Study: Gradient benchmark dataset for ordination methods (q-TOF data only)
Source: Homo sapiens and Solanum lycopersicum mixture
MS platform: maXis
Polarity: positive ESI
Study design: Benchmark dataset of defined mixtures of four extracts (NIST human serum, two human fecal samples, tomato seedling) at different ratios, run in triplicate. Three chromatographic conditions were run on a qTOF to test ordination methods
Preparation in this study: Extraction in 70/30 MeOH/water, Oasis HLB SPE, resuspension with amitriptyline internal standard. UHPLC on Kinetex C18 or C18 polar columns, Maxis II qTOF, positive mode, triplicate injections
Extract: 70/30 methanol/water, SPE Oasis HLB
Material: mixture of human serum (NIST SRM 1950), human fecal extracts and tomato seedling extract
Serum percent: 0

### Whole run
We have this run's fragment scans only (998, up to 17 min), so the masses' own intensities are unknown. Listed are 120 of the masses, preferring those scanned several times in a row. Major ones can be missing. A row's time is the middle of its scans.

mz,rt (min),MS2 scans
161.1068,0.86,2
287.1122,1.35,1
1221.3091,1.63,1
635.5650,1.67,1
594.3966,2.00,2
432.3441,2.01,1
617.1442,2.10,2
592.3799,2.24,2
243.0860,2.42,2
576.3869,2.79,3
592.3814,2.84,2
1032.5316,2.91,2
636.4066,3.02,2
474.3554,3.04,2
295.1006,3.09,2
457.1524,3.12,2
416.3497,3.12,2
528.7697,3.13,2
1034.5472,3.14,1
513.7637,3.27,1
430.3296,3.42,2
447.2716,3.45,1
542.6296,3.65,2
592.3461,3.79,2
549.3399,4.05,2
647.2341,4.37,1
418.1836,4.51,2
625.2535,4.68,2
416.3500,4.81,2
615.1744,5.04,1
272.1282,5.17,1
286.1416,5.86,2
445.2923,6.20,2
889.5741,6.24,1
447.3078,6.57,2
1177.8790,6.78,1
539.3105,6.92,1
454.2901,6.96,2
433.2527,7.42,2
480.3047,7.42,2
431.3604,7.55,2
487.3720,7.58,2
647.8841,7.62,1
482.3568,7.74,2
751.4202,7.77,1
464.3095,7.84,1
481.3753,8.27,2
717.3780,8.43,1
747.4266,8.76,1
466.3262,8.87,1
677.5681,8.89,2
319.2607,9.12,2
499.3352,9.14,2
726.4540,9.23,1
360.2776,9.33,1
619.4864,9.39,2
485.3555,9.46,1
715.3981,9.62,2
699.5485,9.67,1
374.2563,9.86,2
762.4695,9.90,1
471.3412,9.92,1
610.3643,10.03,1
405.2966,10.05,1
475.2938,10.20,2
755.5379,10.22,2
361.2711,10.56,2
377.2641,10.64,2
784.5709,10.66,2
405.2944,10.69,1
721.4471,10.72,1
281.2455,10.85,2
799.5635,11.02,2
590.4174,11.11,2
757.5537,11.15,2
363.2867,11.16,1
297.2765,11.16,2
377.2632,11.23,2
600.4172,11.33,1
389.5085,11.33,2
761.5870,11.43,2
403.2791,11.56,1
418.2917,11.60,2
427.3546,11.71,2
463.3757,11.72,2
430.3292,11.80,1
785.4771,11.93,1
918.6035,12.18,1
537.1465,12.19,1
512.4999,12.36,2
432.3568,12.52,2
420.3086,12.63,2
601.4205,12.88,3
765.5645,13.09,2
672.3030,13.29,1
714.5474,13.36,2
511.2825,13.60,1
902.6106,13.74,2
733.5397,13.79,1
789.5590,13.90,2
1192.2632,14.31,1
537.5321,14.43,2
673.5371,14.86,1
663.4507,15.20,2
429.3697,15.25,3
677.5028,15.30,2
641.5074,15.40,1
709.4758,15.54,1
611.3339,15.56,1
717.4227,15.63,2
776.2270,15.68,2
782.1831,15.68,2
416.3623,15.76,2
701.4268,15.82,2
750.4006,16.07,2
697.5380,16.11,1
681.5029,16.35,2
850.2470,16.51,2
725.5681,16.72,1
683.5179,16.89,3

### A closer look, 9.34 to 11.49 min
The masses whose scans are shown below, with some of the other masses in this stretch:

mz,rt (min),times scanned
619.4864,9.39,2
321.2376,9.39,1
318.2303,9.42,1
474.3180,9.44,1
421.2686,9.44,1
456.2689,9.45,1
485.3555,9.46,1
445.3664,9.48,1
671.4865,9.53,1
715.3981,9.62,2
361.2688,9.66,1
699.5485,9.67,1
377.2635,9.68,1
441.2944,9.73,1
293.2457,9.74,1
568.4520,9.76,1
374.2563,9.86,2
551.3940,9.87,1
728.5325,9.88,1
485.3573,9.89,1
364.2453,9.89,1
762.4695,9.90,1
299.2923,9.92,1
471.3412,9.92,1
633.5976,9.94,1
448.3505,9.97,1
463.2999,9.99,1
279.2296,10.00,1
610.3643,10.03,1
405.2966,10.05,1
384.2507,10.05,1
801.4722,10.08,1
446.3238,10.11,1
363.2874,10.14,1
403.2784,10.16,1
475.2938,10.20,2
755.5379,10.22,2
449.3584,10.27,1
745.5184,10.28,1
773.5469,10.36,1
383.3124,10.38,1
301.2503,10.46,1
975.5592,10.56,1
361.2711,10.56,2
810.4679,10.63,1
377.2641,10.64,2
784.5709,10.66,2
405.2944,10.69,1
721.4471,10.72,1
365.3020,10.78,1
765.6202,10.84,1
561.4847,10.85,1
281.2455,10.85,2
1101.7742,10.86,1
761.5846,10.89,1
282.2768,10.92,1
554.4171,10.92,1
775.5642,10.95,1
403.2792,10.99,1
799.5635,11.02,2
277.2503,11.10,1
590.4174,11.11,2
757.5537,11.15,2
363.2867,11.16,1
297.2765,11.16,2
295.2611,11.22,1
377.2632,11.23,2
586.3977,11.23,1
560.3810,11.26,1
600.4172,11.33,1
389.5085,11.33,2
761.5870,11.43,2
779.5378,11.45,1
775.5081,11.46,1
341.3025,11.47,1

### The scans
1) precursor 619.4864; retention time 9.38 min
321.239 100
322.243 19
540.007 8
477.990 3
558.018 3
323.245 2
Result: The ion is C36H68NaO6+.

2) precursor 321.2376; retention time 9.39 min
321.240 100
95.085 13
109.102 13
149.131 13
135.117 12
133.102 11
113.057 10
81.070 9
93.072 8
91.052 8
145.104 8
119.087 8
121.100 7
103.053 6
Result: Tentative composition C18H34NaO3+. A better scan would help confirm this.
Possible structures for C18H34O3 [M+Na]+ (probability): FA 18:1+1O, CCCCCCCCC1OC1CCCCCCCC(=O)O, p=0.07; rosaprostol, CCCCCCC1CCC(O)C1CCCCCCC(=O)O, p=0.03; something else, p=0.90

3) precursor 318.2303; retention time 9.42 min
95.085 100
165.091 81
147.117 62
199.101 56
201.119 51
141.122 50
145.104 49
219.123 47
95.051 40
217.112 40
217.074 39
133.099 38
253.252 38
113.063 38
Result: Fragments with one fitting formula: 95.085 C7H11+.

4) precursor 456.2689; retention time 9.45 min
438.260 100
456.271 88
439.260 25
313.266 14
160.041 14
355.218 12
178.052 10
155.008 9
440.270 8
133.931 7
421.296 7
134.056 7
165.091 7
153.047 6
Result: Losses from the precursor: H2O to 438.260. Tentative composition C25H39NNaO5+. A better scan would help confirm this.

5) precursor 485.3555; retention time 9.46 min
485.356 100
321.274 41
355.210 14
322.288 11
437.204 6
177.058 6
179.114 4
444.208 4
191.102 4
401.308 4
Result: Formula candidates: C26H49N2O6+, score 0.50. If C26H49N2O6+: assigned ions: 355.210 C19H31O6+, 321.274 C16H37N2O4+, 191.102 C7H15N2O4+.

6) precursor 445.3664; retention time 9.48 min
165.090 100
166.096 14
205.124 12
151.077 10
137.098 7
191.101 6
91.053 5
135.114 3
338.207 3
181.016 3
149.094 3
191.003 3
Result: Tentative composition C29H49O3+. Likely class: Prenol lipids. A better scan would help confirm this.

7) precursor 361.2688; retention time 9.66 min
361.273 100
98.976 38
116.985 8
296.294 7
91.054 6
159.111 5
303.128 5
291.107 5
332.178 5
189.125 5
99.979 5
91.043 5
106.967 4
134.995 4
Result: The ion is C21H38NaO3+. This ion alone may not settle the call.

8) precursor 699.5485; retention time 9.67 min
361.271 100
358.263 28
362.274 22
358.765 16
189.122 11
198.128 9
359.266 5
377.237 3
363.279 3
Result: Tentative composition C42H76NaO6+.

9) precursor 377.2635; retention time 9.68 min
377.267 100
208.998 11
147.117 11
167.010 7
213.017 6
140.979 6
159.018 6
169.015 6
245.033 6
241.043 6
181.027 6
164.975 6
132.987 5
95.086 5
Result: Tentative composition C21H38NaO4+. A better scan would help confirm this.

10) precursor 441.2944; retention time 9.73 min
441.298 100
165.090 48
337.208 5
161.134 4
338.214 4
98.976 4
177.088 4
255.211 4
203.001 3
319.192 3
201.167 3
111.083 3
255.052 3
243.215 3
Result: Fragment formulas: 255.211 C19H27+, 177.088 C9H14NaO2+, 165.090 C10H13O2+. C26H42NaO4+; most likely C26H42O4 as [M+Na]+. No structure assigned. Likely class: Prenol lipids.
Possible structures for C26H42O4 [M+Na]+ (probability): 11'-Carboxy-alpha-chromanol, Cc1c(C)c2c(c(C)c1O)CCC(C)(CCCC(C)CCCC(C)CCC(=O)O)O2, p=0.44; something else, p=0.56

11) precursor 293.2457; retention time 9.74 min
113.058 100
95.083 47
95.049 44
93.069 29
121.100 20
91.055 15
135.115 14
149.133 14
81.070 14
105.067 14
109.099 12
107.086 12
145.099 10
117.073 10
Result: Tentative composition C19H33O2+. This spectrum alone may not be enough to confirm it. Much of the strong signal is not assigned to this ion.

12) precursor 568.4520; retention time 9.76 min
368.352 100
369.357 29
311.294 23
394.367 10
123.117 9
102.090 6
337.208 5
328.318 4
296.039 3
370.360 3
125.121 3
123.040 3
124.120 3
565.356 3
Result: C33H62NO6+; most likely C33H61NO6 as [M+H]+. No structure assigned. A better scan would help confirm this.
Possible structures for C33H61NO6 [M+H]+ (probability): CCCCCCCCCCCCCCCCCC(=O)OCCN1C(C)(C)CC(OC(=O)CCC(=O)O)CC1(C)C (in silico), p=0.18; something else, p=0.82

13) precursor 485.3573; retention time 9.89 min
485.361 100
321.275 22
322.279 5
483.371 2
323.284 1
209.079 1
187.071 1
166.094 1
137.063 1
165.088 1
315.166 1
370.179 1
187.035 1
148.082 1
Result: C29H50NaO4+; most likely C29H50O4 as [M+Na]+. No structure assigned. This ion alone may not settle the call.

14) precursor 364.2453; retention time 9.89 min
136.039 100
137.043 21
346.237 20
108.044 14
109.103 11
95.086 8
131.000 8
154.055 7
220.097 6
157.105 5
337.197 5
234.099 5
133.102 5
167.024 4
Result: Losses from the precursor: H2O to 346.237. C21H34NO4+; most likely C21H33NO4 as [M+H]+. No structure assigned. A better scan would help confirm this.

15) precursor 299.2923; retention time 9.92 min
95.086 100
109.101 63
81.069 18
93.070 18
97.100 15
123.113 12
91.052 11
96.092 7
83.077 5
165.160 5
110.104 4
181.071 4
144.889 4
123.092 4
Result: Tentative composition C19H39O2+. This ion alone may not settle the call.

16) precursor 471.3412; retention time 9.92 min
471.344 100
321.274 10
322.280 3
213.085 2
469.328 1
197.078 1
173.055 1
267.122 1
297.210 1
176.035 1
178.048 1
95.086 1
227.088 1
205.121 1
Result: Tentative composition C30H47O4+. A better scan would help confirm this.

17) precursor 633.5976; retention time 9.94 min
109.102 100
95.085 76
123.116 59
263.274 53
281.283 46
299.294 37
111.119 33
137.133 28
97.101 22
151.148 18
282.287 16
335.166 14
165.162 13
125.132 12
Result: Tentative composition C38H81O6+. This ion alone may not settle the call.

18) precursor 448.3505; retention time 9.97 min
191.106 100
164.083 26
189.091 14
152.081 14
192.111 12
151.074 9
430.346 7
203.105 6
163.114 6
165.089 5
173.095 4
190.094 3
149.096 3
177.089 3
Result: Formula candidates: C26H46N3O3+, score 0.31.

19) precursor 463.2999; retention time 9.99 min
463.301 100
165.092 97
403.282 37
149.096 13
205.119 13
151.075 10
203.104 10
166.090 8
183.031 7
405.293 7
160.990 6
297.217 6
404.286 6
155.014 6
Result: Losses from the precursor: C2H4O2 to 403.282. Fragments with one fitting formula: 149.096 C10H13O+.

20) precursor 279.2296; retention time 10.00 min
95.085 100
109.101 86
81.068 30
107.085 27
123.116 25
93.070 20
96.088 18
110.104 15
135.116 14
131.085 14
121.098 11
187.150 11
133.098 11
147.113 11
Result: Assigned product ions: 123.116 C9H15+, 109.101 C8H13+, 107.085 C8H11+, 95.085 C7H11+. Likely the lipid FA 18:3 (C18H30O2, [M+H]+).

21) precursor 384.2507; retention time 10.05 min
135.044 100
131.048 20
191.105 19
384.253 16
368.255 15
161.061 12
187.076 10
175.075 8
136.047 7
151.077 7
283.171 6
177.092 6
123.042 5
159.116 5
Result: The ion is C24H34NO3+. Likely class: Benzodioxoles. A better scan would help confirm this.

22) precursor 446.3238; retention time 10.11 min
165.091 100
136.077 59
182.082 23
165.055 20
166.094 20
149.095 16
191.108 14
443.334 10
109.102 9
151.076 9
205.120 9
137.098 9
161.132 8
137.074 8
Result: The ion is C27H44NO4+. Likely class: Carboxylic acids and derivatives. A better scan would help confirm this.

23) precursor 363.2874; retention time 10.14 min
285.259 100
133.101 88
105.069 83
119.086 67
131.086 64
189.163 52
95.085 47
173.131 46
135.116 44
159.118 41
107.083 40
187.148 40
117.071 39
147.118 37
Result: Fragments: 133.101 C10H13+, 131.086 C10H11+, 119.086 C9H11+, 105.069 C8H9+. The ion is C23H39O3+.

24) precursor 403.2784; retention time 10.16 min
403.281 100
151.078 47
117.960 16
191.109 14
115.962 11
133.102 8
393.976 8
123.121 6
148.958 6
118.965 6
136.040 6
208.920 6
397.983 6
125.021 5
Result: The ion is C23H40NaO4+. This ion alone may not settle the call.

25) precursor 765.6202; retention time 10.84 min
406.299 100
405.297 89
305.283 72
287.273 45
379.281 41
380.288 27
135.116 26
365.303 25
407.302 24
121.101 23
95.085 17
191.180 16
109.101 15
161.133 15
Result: Tentative composition C46H85O8+. This ion alone may not settle the call.

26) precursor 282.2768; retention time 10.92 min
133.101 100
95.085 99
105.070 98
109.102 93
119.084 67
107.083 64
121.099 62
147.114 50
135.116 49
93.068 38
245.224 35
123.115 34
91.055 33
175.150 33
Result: Tentative composition C18H36NO+. A better scan would help confirm this.

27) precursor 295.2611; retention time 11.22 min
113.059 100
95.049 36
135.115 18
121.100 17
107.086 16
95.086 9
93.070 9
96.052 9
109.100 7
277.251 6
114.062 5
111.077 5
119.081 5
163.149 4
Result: Assigned product ions: 113.059 C6H9O2+, 109.100 C8H13+, 107.086 C8H11+, 95.086 C7H11+, 95.049 C6H7O+, 93.070 C7H9+. C19H35O2+; most likely C19H34O2 as [M+H]+. No structure assigned.

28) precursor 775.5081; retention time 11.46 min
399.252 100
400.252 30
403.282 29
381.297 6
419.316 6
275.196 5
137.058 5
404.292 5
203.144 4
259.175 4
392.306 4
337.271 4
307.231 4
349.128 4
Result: Peaks explained: 403.282 C23H40NaO4+, 381.297 C21H42NaO4+. Tentative composition C46H72NaO8+.

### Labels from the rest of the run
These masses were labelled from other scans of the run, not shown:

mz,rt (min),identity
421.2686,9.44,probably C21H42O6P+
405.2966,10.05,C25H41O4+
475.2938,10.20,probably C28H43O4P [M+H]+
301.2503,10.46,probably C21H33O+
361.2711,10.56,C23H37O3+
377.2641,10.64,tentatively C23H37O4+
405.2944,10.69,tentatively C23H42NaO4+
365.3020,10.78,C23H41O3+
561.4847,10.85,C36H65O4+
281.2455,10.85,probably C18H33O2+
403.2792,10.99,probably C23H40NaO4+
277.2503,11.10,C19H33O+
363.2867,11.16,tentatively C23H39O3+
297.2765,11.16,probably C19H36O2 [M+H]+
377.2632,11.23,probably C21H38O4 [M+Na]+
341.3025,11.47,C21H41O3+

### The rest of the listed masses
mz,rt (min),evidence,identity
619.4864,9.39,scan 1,C36H68NaO6+
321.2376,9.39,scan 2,tentatively C18H34NaO3+
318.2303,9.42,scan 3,no label
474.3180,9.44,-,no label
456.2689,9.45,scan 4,tentatively C25H39NNaO5+
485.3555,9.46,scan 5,no label
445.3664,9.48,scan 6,tentatively C29H49O3+
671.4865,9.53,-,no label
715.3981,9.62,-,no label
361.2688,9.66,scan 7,probably C21H38NaO3+
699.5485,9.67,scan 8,tentatively C42H76NaO6+
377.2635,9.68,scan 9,tentatively C21H38NaO4+
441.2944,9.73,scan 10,probably C26H42O4 [M+Na]+
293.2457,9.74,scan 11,tentatively C19H33O2+ (the spectrum may be mixed)
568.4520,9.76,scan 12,probably C33H61NO6 [M+H]+
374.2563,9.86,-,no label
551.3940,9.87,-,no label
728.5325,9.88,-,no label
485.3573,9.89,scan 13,probably C29H50O4 [M+Na]+
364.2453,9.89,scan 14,probably C21H33NO4 [M+H]+
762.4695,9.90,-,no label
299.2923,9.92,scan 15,tentatively C19H39O2+
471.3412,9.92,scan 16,tentatively C30H47O4+
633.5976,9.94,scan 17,tentatively C38H81O6+
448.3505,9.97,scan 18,no label
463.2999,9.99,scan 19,no label
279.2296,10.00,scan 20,"likely FA 18:3, C18H30O2 [M+H]+"
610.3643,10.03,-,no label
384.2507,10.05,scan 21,probably C24H34NO3+
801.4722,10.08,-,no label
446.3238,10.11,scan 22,probably C27H44NO4+
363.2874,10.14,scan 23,C23H39O3+
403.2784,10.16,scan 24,probably C23H40NaO4+
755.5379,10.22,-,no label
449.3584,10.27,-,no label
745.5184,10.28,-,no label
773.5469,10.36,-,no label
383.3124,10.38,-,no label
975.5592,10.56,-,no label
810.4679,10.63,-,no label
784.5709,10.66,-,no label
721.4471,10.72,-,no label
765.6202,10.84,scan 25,tentatively C46H85O8+
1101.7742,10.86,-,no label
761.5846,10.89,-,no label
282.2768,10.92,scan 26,tentatively C18H36NO+
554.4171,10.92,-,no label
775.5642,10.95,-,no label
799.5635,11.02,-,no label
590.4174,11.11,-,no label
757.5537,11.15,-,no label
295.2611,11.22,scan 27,probably C19H34O2 [M+H]+
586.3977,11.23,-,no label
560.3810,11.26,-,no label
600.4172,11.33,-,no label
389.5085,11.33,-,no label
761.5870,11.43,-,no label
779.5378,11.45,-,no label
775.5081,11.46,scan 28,tentatively C46H72NaO8+